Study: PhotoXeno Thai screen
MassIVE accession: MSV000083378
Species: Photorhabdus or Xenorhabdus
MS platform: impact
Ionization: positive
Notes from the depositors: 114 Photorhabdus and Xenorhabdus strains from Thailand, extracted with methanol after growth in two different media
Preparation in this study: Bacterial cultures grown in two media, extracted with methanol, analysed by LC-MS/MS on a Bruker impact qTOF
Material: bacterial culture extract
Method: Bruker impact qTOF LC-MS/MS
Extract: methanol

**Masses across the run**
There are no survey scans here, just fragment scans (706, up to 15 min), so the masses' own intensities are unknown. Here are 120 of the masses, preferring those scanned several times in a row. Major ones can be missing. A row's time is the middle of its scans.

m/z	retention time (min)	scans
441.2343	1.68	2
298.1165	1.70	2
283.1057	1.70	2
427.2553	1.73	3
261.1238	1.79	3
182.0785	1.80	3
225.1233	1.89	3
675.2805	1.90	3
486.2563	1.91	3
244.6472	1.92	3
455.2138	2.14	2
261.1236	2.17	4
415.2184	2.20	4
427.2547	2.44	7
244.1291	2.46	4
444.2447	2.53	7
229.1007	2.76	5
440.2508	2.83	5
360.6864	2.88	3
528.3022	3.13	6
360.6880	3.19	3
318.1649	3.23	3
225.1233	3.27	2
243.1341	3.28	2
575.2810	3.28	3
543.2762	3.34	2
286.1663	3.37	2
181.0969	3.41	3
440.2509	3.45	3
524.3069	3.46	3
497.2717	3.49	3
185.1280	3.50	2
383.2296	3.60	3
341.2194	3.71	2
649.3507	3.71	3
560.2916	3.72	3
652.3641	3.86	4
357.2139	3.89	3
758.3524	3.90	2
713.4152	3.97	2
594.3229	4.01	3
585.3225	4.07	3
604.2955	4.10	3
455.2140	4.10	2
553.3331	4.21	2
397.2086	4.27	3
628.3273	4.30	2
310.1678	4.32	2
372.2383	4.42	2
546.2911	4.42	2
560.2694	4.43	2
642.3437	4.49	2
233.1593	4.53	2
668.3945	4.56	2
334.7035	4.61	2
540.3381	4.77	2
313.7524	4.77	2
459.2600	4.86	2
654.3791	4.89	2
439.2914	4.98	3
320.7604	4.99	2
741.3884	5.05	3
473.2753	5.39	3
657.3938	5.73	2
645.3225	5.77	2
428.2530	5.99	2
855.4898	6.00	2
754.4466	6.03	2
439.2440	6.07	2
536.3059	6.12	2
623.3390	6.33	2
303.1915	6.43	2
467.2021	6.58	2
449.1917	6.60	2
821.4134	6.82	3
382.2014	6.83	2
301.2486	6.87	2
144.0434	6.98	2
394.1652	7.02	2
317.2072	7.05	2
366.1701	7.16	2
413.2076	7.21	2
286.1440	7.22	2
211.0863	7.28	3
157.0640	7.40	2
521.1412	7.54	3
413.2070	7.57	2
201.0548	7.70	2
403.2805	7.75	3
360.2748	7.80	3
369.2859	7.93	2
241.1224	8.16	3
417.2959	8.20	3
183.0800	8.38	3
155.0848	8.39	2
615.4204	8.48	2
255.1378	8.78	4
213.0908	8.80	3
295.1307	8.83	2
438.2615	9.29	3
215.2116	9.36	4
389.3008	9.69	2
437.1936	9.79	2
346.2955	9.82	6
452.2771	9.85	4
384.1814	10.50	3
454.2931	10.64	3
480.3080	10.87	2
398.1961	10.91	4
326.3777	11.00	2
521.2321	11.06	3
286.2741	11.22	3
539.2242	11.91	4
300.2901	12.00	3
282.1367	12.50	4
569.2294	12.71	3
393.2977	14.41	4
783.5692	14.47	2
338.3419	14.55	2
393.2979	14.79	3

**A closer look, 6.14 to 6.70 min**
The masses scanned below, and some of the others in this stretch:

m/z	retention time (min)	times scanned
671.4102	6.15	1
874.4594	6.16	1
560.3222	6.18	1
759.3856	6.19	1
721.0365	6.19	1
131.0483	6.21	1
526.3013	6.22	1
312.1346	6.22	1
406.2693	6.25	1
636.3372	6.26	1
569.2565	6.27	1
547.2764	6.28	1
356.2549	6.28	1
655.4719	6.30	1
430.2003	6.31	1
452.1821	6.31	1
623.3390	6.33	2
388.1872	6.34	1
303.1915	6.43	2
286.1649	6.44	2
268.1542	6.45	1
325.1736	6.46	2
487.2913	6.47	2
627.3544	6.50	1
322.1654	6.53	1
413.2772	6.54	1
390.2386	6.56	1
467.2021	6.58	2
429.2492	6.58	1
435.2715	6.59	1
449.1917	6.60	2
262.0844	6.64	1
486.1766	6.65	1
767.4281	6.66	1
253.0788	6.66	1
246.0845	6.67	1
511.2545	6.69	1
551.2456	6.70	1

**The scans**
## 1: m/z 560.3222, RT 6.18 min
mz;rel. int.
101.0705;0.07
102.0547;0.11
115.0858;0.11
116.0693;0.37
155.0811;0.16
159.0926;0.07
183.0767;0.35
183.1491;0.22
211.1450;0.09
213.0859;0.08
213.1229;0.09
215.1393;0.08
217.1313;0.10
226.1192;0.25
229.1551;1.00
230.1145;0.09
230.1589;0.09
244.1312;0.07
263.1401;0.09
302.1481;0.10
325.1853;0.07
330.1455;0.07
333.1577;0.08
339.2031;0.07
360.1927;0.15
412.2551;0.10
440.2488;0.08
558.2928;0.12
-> Fragments with one fitting formula: 116.0693 C5H10NO2+, 115.0858 C5H11N2O+, 102.0547 C4H8NO2+, 101.0705 C4H9N2O+.

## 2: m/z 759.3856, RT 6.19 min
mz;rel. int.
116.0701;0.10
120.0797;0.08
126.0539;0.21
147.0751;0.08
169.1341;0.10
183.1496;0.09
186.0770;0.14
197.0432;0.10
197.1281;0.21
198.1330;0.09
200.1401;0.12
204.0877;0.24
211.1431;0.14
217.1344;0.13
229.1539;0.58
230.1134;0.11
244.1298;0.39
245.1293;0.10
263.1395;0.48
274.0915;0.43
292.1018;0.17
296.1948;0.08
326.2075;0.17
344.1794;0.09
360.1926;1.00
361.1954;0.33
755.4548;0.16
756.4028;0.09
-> Fragments with one fitting formula: 169.1341 C9H17N2O+, 116.0701 C5H10NO2+.

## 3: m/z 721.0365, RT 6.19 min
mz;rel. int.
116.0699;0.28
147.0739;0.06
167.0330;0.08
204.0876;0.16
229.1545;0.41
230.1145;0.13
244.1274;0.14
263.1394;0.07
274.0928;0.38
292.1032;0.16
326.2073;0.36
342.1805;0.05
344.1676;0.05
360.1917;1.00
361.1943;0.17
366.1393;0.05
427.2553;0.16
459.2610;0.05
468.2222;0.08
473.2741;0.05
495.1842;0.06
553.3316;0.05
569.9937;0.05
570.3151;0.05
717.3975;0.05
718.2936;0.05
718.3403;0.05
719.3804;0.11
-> Fragments with one fitting formula: 147.0739 C5H11N2O3+, 116.0699 C5H10NO2+.

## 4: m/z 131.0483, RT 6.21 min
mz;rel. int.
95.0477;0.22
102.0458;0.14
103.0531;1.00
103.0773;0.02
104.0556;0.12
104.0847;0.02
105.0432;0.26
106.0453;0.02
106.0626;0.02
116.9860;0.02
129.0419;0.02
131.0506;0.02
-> [M+H-H2O]+ of C9H8O2; best candidate, uncertain: Cinnamic acid, O=C(O)C=Cc1ccccc1. Estimated probability 0.68. Likely class: Cinnamic acids and derivatives.
Peak assignments: 103.0531: C8H7+ (CO lost)
Chance of each structure for C9H8O2 [M+H-H2O]+: Cinnamic acid, O=C(O)C=Cc1ccccc1, p=0.68; none of these, p=0.32

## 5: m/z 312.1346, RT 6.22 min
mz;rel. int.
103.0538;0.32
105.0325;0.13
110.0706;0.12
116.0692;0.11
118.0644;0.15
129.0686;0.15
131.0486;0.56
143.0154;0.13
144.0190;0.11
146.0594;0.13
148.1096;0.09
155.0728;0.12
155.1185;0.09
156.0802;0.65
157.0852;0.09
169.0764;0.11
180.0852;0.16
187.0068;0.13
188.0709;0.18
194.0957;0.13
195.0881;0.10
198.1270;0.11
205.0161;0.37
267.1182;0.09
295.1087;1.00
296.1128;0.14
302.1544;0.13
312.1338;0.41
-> Best ion formula, uncertain: C17H18N3O3+. A better scan would help confirm this. Estimated probability 0.86.
Peak assignments: 312.1338: C17H18N3O3+ precursor; 295.1087: C17H15N2O3+ (NH3 lost); 198.1270: C14H16N+ (C3H2N2O3 lost); 194.0957: C14H12N+ (C3H6N2O3 lost); 188.0709: C11H10NO2+ (C6H8N2O lost); 169.0764: C11H9N2+ (C6H9NO3 lost); 156.0802: C11H10N+ (C6H8N2O3 lost); 148.1096: C10H14N+ (C7H4N2O3 lost); 146.0594: C9H8NO+ (C8H10N2O2 lost); 131.0486: C9H7O+ (C8H11N3O2 lost); 129.0686: C10H9+ (C7H9N3O3 lost); 118.0644: C8H8N+ (C9H10N2O3 lost); 116.0692: C5H10NO2+ (C12H8N2O lost); 110.0706: C5H8N3+; 105.0325: C7H5O+; 103.0538: C8H7+

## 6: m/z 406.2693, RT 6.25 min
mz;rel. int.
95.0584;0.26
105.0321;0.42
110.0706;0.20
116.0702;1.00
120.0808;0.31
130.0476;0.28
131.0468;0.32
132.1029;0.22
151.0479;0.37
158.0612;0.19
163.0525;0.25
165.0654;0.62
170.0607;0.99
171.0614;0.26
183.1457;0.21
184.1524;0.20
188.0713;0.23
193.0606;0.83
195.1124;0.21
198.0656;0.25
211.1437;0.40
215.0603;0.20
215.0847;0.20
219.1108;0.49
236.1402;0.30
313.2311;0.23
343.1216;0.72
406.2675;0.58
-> Fragments with one fitting formula: 116.0702 C5H10NO2+.

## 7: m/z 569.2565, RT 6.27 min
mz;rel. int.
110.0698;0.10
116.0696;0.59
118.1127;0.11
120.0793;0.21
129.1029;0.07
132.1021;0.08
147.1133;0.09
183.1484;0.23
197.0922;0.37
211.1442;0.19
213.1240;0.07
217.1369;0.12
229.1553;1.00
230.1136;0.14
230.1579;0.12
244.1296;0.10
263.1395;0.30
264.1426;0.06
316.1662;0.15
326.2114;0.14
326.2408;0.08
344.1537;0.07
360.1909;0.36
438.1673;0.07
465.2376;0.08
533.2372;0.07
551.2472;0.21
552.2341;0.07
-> Best ion formula, uncertain: C27H38N4NaO8+. This ion alone may not settle the call. Estimated probability 0.71.
Peak assignments: 551.2472: C27H36N4NaO7+ (H2O lost); 344.1537: C16H23N3NaO4+; 183.1484: C10H19N2O+; 132.1021: C6H14NO2+; 129.1029: C6H13N2O+; 116.0696: C5H10NO2+

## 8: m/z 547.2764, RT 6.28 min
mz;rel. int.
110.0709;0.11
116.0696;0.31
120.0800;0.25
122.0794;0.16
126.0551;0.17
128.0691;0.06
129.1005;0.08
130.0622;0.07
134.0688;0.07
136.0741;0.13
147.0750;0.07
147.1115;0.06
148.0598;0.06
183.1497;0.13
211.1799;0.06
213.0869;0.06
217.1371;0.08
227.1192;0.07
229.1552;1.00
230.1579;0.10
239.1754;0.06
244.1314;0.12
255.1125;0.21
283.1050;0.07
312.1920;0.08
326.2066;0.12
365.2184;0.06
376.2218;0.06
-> Likely formula C27H38N4O8 ([M+H]+, ion C27H39N4O8+). A better scan would help confirm this. Estimated probability 0.74.
Peak assignments: 283.1050: C16H15N2O3+; 244.1314: C15H18NO2+; 211.1799: C12H23N2O+; 183.1497: C10H19N2O+; 148.0598: C5H10NO4+; 147.1115: C6H15N2O2+; 147.0750: C5H11N2O3+; 136.0741: C8H10NO+; 134.0688: C7H8N3+; 129.1005: C6H13N2O+; 128.0691: C6H10NO2+; 126.0551: C6H8NO2+; 122.0794: C4H12NO3+; 116.0696: C5H10NO2+; 110.0709: C5H8N3+

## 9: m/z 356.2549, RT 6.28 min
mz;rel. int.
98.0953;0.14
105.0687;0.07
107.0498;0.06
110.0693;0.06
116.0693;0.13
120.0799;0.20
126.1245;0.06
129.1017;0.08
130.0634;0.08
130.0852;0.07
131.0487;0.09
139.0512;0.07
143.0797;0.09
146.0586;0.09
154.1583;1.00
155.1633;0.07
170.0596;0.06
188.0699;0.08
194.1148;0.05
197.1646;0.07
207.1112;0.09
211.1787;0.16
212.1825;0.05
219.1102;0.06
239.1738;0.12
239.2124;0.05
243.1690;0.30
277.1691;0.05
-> Fragments with one fitting formula: 154.1583 C10H20N+, 116.0693 C5H10NO2+, 98.0953 C6H12N+.

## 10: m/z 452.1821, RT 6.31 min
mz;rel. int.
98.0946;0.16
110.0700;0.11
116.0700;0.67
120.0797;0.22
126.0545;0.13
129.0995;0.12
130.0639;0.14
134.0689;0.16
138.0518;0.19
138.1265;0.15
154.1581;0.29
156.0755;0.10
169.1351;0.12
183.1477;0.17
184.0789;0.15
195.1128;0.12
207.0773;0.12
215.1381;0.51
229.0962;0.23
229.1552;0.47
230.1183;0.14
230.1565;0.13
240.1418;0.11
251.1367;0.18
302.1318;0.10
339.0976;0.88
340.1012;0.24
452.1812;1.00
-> Fragments with one fitting formula: 154.1581 C10H20N+, 116.0700 C5H10NO2+, 98.0946 C6H12N+. Tentative formulas, best first: C21H30N3O6S+ 0.09.

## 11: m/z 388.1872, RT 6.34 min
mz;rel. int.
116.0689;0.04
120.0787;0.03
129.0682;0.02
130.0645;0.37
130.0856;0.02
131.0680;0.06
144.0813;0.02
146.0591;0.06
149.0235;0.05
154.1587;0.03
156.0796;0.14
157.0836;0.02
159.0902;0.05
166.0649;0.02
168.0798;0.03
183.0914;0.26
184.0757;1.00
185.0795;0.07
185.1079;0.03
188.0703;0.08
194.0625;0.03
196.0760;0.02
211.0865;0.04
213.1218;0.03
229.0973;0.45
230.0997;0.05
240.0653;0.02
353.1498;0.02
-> Tentative formulas, best first: C17H30N3O5S+ 0.12; C18H31NO6P+ 0.11.

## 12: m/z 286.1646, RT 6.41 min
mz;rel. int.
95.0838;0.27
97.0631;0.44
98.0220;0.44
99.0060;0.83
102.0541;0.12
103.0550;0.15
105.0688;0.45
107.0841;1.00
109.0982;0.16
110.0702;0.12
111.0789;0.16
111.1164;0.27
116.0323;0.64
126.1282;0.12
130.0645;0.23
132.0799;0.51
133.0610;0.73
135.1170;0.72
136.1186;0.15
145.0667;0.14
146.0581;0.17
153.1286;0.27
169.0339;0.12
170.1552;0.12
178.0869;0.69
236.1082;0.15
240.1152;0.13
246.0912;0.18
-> Best ion formula, uncertain: C14H24NO5+. This ion alone may not settle the call. Estimated probability 0.80.
Peak assignments: 146.0581: C9H8NO+; 135.1170: C10H15+ (C4H9NO5 lost); 132.0799: C9H10N+; 130.0645: C9H8N+; 126.1282: C8H16N+ (C6H8O5 lost); 116.0323: C4H6NO3+ (C10H18O2 lost); 111.1164: C8H15+ (C6H9NO5 lost); 111.0789: C7H11O+ (C7H13NO4 lost); 107.0841: C8H11+ (C6H13NO5 lost); 105.0688: C8H9+ (C6H15NO5 lost); 103.0550: C8H7+; 102.0541: C4H8NO2+ (C10H16O3 lost); 99.0060: C4H3O3+ (C10H21NO2 lost); 98.0220: C4H4NO2+ (C10H20O3 lost); 97.0631: C6H9O+ (C8H15NO4 lost); 95.0838: C7H11+ (C7H13NO5 lost)

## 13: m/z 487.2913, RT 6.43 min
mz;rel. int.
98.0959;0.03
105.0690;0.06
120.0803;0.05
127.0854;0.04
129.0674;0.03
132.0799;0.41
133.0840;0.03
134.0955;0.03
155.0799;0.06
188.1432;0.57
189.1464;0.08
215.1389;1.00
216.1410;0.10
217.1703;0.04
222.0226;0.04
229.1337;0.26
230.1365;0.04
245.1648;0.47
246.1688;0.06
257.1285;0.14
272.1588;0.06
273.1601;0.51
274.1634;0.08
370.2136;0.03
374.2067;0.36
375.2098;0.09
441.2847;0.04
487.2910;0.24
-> Likely formula C26H38N4O5 ([M+H]+, ion C26H39N4O5+). Estimated probability 0.77.
Peak assignments: 487.2910: C26H39N4O5+ precursor; 273.1601: C16H21N2O2+; 272.1588: C12H22N3O4+; 245.1648: C15H21N2O+; 229.1337: C14H17N2O+; 217.1703: C14H21N2+; 188.1432: C13H18N+; 155.0799: C7H11N2O2+; 132.0799: C9H10N+; 127.0854: C6H11N2O+; 105.0690: C8H9+

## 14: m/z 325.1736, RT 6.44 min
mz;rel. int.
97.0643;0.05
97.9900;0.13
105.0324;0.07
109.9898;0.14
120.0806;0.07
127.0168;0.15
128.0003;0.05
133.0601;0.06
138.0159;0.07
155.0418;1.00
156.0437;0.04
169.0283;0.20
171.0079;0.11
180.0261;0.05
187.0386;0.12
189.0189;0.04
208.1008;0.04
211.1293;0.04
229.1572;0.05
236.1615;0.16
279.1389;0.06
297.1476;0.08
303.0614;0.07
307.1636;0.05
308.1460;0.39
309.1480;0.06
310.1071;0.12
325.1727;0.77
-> Likely formula C14H26N2O5 ([M+Na]+, ion C14H26N2NaO5+). A better scan would help confirm this. Estimated probability 0.83.
Peak assignments: 325.1727: C14H26N2NaO5+ precursor; 308.1460: C14H23NNaO5+ (NH3 lost); 307.1636: C14H24N2NaO4+ (H2O lost); 180.0261: C6H7NNaO4+ (C8H19NO lost); 155.0418: C4H8N2NaO3+ (C10H18O2 lost); 105.0324: C7H5O+; 97.0643: C6H9O+
Chance of each structure for C14H26N2O5 [M+Na]+: 3-hydroxydecanoyl asparagine, CCCCCCCC(O)CC(=O)NC(CC(N)=O)C(=O)O (in silico), p=0.12; none of these, p=0.88

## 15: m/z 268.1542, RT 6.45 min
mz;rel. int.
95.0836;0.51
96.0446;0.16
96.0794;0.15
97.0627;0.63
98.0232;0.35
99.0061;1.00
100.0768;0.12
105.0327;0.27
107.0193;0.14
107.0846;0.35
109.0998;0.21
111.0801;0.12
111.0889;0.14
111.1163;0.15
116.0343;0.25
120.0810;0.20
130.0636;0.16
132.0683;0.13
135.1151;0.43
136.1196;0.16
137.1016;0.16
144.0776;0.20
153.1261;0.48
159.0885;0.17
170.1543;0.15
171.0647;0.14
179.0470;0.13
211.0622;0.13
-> Fragments with one fitting formula: 111.1163 C8H15+, 100.0768 C5H10NO+. Tentative formulas, best first: C14H22NO4+ 0.46.

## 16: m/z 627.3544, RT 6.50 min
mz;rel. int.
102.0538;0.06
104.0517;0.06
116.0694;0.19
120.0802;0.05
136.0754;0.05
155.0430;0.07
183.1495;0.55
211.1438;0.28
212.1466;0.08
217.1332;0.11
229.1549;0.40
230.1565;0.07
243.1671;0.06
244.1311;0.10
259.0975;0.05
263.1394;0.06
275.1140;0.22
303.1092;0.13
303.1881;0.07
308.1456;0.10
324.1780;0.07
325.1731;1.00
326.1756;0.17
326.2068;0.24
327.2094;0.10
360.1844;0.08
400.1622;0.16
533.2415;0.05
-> Appears at about the same time as scan 14, and the two masses fit one molecule, C14H26N2O5, as [M+Na]+ there and [2M+Na]+ here. So this ion is probably C28H52N4NaO10+.
Peak assignments: 400.1622: C15H27N3NaO8+; 217.1332: C13H17N2O+; 183.1495: C10H19N2O+; 136.0754: C8H10NO+; 116.0694: C5H10NO2+; 102.0538: C4H8NO2+

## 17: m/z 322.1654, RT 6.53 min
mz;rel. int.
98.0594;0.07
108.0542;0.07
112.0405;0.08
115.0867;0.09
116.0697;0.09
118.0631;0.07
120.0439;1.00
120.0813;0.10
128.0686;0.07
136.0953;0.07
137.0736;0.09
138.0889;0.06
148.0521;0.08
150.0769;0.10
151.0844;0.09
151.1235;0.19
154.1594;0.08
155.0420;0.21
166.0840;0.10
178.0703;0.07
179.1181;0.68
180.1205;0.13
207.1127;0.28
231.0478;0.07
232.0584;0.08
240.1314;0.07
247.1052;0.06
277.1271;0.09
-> Fragments with one fitting formula: 154.1594 C10H20N+, 151.1235 C9H15N2+, 136.0953 C5H14NO3+, 116.0697 C5H10NO2+, 115.0867 C5H11N2O+.

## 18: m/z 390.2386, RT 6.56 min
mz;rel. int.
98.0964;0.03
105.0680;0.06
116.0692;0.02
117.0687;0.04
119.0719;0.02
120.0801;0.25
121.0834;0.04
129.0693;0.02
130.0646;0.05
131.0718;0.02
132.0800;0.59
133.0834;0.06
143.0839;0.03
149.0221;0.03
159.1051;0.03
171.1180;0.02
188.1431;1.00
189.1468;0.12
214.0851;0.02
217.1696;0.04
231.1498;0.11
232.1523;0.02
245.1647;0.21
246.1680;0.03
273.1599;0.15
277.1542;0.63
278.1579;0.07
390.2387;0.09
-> Best ion formula, uncertain: C21H32N3O4+. Estimated probability 0.78.
Peak assignments: 390.2387: C21H32N3O4+ precursor; 273.1599: C16H21N2O2+ (C5H11NO2 lost); 245.1647: C15H21N2O+ (C6H11NO3 lost); 231.1498: C14H19N2O+ (C7H13NO3 lost); 217.1696: C14H21N2+ (C7H11NO4 lost); 188.1431: C13H18N+; 132.0800: C9H10N+; 130.0646: C9H8N+; 105.0680: C8H9+

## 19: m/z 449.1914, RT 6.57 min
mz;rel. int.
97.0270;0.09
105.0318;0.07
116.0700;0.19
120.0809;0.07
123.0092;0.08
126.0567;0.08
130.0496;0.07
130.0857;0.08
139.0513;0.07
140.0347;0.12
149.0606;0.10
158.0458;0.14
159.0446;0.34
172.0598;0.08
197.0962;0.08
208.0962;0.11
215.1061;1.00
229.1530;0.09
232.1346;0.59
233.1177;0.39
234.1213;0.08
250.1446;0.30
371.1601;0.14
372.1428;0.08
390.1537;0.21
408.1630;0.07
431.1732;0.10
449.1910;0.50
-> Tentatively CC(=O)NC1CC(=O)OC1C(O)C(=O)NC(CC(C)C)C1Cc2cccc(O)c2C(=O)O1 or a related isomer (C22H28N2O8, [M+H]+). Estimated probability 0.51.
Peak assignments: 449.1910: C22H29N2O8+ precursor; 431.1732: C22H27N2O7+ (H2O lost); 408.1630: C20H26NO8+ (C2H3N lost); 390.1537: C20H24NO7+ (C2H5NO lost); 372.1428: C20H22NO6+ (C2H7NO2 lost); 371.1601: C20H23N2O5+ (C2H6O3 lost); 229.1530: C11H21N2O3+; 215.1061: C14H15O2+; 208.0962: C11H14NO3+; 197.0962: C14H13O+; 172.0598: C7H10NO4+; 159.0446: C10H7O2+; 140.0347: C6H6NO3+; 139.0513: C11H7+; 130.0857: C6H12NO2+; 130.0496: C5H8NO3+; 116.0700: C5H10NO2+; 105.0318: C7H5O+; 97.0270: C5H5O2+
Chance of each structure for C22H28N2O8 [M+H]+: CC(=O)NC1CC(=O)OC1C(O)C(=O)NC(CC(C)C)C1Cc2cccc(O)c2C(=O)O1, p=0.42; none of these, p=0.58

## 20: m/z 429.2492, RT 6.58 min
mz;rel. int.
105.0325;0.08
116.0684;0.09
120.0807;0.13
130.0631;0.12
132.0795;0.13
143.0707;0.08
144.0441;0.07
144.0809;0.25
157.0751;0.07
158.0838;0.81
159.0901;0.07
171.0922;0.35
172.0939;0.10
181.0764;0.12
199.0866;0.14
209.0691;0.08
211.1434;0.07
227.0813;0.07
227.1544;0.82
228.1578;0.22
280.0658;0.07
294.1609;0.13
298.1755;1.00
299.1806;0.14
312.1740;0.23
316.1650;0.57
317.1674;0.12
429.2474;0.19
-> Likely formula C23H32N4O4 ([M+H]+, ion C23H33N4O4+). Estimated probability 0.80.
Peak assignments: 429.2474: C23H33N4O4+ precursor; 294.1609: C18H20N3O+ (C5H13NO3 lost); 227.1544: C15H19N2+; 211.1434: C11H19N2O2+; 209.0691: C13H9N2O+; 199.0866: C12H11N2O+; 181.0764: C12H9N2+; 171.0922: C11H11N2+; 157.0751: C10H9N2+; 144.0809: C10H10N+; 144.0441: C9H6NO+; 143.0707: C7H11O3+; 132.0795: C9H10N+; 130.0631: C9H8N+; 105.0325: C7H5O+

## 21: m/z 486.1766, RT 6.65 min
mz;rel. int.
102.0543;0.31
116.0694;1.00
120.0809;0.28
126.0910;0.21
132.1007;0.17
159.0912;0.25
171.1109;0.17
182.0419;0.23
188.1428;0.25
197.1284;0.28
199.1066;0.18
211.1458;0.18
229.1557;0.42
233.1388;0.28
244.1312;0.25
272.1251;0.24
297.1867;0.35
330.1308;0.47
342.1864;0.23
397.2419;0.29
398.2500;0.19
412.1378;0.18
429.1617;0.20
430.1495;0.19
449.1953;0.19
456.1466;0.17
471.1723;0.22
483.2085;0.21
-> Fragments with one fitting formula: 116.0694 C5H10NO2+, 102.0543 C4H8NO2+.

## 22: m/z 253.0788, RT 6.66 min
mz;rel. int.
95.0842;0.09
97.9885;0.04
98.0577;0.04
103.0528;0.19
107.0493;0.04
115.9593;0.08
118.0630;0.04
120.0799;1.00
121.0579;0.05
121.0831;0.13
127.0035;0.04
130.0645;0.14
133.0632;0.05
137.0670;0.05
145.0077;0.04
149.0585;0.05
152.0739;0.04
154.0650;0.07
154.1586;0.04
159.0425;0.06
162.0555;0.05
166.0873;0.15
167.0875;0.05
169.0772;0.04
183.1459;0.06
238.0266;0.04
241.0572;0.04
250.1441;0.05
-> Tentative formulas, best first: C11H13N2O5+ 0.19.

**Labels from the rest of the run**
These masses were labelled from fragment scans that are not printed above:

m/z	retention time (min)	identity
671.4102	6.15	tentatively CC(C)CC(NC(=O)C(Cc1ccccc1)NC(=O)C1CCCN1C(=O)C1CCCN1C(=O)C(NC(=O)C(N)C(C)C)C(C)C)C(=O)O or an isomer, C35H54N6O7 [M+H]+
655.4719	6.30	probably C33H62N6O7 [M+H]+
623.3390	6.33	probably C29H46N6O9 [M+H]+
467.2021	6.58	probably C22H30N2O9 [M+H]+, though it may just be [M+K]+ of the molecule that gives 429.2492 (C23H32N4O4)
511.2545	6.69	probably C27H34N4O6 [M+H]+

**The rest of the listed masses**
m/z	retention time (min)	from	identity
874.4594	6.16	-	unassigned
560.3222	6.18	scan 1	unassigned
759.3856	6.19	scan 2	unassigned
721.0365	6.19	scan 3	unassigned
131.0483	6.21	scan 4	tentatively Cinnamic acid, C9H8O2 [M+H-H2O]+
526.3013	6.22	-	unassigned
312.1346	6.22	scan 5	tentatively C17H18N3O3+
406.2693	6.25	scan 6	unassigned
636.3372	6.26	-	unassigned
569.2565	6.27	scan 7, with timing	probably [M+Na]+ of the molecule that gives 547.2764 (C27H38N4O8)
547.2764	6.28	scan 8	probably C27H38N4O8 [M+H]+
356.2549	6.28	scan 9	unassigned
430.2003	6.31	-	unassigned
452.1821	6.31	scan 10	unassigned
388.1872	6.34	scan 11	unassigned
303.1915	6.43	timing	probably [M+H]+ of the molecule that gives 325.1736 (C14H26N2O5)
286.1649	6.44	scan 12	tentatively C14H24NO5+
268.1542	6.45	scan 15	unassigned
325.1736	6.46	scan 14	probably C14H26N2O5 [M+Na]+
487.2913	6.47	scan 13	probably C26H38N4O5 [M+H]+
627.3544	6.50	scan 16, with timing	probably [2M+Na]+ of the molecule that gives 325.1736 (C14H26N2O5)
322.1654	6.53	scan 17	unassigned
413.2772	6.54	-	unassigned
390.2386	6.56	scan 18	tentatively C21H32N3O4+
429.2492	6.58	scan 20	probably C23H32N4O4 [M+H]+
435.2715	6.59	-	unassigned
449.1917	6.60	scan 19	tentatively CC(=O)NC1CC(=O)OC1C(O)C(=O)NC(CC(C)C)C1Cc2cccc(O)c2C(=O)O1 or an isomer, C22H28N2O8 [M+H]+
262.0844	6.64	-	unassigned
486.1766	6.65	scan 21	unassigned
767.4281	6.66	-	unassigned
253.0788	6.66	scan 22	unassigned
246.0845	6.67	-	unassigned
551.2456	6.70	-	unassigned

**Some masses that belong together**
- At 6.28 min, 2 masses probably come from one molecule, C27H38N4O8: 547.2764 [M+H]+ and 569.2565 [M+Na]+.
- At 6.46 min, 3 masses probably come from one molecule, C14H26N2O5: 325.1736 [M+Na]+, 303.1915 [M+H]+ and 627.3544 [2M+Na]+.